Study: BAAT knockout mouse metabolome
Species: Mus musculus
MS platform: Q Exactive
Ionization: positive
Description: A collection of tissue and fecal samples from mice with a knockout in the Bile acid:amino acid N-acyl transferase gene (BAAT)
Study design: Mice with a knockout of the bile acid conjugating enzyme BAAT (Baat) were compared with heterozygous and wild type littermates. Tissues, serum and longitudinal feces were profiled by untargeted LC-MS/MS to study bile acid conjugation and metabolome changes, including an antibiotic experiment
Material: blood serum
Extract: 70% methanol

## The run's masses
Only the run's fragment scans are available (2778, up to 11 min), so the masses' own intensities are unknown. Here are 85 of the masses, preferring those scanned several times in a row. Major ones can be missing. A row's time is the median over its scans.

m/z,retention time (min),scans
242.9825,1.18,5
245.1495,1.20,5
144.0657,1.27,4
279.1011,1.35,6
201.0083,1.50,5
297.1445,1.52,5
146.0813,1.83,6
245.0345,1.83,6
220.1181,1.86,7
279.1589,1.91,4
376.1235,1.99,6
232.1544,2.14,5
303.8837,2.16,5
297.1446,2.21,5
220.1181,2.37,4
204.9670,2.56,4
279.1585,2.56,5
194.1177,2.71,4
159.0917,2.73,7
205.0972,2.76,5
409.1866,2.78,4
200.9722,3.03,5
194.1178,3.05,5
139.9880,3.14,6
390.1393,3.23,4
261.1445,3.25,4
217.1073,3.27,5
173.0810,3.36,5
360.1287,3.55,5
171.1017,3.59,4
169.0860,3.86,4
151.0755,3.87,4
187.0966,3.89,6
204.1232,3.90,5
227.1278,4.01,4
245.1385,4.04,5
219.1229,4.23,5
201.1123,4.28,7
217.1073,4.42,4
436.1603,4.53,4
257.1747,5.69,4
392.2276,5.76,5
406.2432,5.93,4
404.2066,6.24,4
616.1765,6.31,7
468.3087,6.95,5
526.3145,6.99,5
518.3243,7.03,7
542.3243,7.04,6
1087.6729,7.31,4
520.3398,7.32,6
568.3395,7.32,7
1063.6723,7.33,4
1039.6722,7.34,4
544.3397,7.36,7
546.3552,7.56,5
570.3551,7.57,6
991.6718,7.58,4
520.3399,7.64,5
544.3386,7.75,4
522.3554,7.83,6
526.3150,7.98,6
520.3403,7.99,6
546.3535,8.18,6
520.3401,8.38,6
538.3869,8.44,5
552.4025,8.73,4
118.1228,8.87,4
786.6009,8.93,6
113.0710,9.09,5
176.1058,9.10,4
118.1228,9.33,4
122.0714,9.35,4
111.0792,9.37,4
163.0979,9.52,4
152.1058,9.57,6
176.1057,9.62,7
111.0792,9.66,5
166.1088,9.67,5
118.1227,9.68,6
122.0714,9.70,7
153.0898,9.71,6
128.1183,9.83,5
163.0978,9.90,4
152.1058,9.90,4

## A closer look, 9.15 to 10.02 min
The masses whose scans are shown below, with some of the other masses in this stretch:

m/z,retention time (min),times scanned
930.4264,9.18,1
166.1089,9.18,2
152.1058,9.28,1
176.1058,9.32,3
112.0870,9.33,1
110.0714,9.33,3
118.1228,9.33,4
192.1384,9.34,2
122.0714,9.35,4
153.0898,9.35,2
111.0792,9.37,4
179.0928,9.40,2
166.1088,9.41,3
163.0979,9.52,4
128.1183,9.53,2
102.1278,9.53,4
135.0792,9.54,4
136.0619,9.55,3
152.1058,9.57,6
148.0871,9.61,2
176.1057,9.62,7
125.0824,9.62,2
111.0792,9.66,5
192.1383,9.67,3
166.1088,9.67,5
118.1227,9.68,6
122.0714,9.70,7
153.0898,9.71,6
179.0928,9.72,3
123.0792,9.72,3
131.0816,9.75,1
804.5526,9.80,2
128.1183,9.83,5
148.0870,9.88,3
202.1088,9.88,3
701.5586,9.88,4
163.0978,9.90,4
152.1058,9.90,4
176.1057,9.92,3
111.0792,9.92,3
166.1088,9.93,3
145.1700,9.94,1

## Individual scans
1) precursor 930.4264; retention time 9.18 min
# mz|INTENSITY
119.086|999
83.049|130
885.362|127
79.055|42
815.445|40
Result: Fragments with one fitting formula: 119.086 C9H11+, 83.049 C5H7O+. No confident formula. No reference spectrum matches.

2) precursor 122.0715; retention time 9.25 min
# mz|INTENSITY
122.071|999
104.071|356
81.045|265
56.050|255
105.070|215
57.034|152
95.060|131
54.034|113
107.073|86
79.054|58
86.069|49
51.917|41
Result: Best ion formula, uncertain: C6H8N3+.

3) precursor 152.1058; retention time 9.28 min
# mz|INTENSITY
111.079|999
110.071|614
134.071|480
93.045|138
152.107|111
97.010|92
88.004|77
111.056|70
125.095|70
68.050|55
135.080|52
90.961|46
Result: Fragments with one fitting formula: 135.080 C9H11O+, 110.071 C5H8N3+, 93.045 C5H5N2+, 68.050 C4H6N+. Often a marker: 110.071 (histidine immonium); isomers are possible. No confident formula. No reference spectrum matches.

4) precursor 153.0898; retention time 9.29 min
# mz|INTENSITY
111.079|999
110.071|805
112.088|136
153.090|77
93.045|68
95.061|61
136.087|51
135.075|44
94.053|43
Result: Mass differences fit C2H2O to 111.079. Fragments with one fitting formula: 136.087 C7H10N3+, 110.071 C5H8N3+, 95.061 C5H7N2+, 93.045 C5H5N2+. Often a marker: 110.071 (histidine immonium); isomers are possible. No confident formula. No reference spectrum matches.

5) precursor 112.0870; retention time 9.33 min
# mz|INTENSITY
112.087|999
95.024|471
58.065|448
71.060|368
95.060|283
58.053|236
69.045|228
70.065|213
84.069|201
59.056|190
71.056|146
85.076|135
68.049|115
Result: Ion formula C5H10N3+; adduct and structure open. Confidence 1.00.
Peaks: 58.065 C3H8N+ loss of C2H2N2 | 68.049 C4H6N+ loss of CH4N2 | 69.045 C3H5N2+ loss of C2H5N | 70.065 C4H8N+ loss of CH2N2 | 71.060 C3H7N2+ loss of C2H3N | 85.076 C4H9N2+ loss of HCN | 95.060 C5H7N2+ loss of NH3 | 112.087 precursor

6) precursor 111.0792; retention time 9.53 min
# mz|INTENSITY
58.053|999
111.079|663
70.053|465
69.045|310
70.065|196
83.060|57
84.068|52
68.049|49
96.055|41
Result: Fragments with one fitting formula: 83.060 C4H7N2+, 70.065 C4H8N+, 69.045 C3H5N2+. Often a marker: 70.065 (proline immonium); isomers are possible. No confident formula. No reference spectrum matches.

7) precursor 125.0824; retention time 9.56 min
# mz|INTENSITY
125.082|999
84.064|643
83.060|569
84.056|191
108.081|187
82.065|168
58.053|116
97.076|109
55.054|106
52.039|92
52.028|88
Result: Fragments with one fitting formula: 108.081 C7H10N+, 97.076 C5H9N2+, 84.056 C3H6N3+, 83.060 C4H7N2+, 82.065 C5H8N+, 55.054 C4H7+. No confident formula. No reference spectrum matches.

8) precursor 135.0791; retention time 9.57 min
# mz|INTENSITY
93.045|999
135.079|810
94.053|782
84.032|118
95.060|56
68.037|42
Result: Fragments with one fitting formula: 95.060 C5H7N2+, 93.045 C5H5N2+. No confident formula. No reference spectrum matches.

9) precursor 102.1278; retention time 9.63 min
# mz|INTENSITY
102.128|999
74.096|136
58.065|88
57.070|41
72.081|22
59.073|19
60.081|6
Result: [M+H]+ of C6H15N, probably Triethylamine, CCN(CC)CC. Confidence 0.77. Class: Organonitrogen compounds.
Structure candidates for C6H15N [M+H]+, most likely first: Triethylamine, CCN(CC)CC: 0.77 | none of these: 0.23
Peaks: 57.070 C4H9+ loss of C2H7N | 58.065 C3H8N+ loss of C3H8 | 60.081 C3H10N+ loss of C3H6 | 72.081 C4H10N+ loss of C2H6 | 74.096 C4H12N+ loss of C2H4 | 102.128 precursor

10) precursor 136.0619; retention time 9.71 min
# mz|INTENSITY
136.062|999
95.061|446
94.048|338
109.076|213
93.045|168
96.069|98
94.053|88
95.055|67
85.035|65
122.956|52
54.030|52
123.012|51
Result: Ion formula C5H6N5+; adduct and structure open.

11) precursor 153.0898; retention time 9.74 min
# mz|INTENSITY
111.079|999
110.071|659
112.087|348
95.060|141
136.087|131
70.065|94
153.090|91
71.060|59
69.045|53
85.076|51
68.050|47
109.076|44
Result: Mass differences fit C2H2O to 111.079. Fragments with one fitting formula: 136.087 C7H10N3+, 112.087 C5H10N3+, 110.071 C5H8N3+, 95.060 C5H7N2+, 85.076 C4H9N2+. Often a marker: 110.071 (histidine immonium); isomers are possible. No confident formula. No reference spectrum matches.

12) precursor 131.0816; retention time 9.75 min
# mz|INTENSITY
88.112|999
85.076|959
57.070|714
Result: C5H11N2O2+; most likely C5H10N2O2 as [M+H]+. No structure assigned. Confidence 0.87.
Peaks: 57.070 C4H9+ loss of CH2N2O2 | 85.076 C4H9N2+ loss of CH2O2

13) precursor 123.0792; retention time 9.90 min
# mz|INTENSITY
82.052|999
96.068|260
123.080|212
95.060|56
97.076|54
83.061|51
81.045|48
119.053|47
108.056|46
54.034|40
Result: Mass differences fit HCN to 96.068. Fragments with one fitting formula: 95.060 C5H7N2+, 83.061 C4H7N2+. No confident formula. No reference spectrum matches.

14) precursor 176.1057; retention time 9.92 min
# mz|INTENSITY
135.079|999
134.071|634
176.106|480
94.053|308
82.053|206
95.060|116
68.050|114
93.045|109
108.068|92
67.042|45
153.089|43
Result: Fragments with one fitting formula: 134.071 C7H8N3+, 68.050 C4H6N+. No confident formula. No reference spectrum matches.

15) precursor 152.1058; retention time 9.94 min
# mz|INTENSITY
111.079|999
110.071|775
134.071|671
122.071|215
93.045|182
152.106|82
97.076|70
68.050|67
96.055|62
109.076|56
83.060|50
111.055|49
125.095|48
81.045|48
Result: Fragments with one fitting formula: 122.071 C6H8N3+, 110.071 C5H8N3+, 109.076 C6H9N2+, 97.076 C5H9N2+, 96.055 C4H6N3+, 93.045 C5H5N2+, 68.050 C4H6N+. Often a marker: 110.071 (histidine immonium); isomers are possible. No confident formula. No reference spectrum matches.

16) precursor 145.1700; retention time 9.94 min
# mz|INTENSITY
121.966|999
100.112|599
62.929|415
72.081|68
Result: C8H21N2+; most likely C8H20N2 as [M+H]+. No structure assigned. Some main peaks are unassigned, so the spectrum may be mixed.

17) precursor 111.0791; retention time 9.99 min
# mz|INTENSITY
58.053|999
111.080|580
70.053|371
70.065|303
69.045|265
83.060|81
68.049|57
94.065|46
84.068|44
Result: Fragments with one fitting formula: 83.060 C4H7N2+, 70.065 C4H8N+, 69.045 C3H5N2+, 68.049 C4H6N+. Often a marker: 70.065 (proline immonium); isomers are possible. No confident formula. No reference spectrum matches.

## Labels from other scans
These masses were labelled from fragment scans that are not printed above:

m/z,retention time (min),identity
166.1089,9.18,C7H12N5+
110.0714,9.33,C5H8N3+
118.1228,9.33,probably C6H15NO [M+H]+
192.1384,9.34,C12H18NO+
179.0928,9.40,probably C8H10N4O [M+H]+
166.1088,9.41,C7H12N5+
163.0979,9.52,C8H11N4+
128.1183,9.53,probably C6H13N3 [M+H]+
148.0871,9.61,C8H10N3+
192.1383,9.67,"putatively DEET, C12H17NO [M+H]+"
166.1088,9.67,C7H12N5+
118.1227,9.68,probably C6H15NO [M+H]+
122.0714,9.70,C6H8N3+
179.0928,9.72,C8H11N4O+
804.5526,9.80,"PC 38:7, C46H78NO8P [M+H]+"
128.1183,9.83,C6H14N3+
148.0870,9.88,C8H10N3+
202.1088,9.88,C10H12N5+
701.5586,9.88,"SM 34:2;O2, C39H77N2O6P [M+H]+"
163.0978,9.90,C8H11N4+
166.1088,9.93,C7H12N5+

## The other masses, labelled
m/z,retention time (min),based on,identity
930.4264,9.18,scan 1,unknown
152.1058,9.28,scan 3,unknown
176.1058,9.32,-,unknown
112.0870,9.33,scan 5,C5H10N3+
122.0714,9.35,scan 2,tentatively C6H8N3+
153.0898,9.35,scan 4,unknown
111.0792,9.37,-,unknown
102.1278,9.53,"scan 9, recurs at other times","likely Triethylamine, C6H15N [M+H]+, usually a lab contaminant (perhaps background, or a peak's tail)"
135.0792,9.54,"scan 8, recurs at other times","unknown (perhaps background, or a peak's tail)"
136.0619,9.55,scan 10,probably C5H6N5+
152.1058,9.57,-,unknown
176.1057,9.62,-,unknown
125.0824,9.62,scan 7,unknown
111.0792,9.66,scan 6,unknown
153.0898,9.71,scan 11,unknown
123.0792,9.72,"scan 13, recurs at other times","unknown (perhaps background, or a peak's tail)"
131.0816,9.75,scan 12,probably C5H10N2O2 [M+H]+
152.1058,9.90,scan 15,unknown
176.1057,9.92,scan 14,unknown
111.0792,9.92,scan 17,unknown
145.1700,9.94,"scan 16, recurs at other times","probably C8H20N2 [M+H]+ (the spectrum may be mixed) (perhaps background, or a peak's tail)"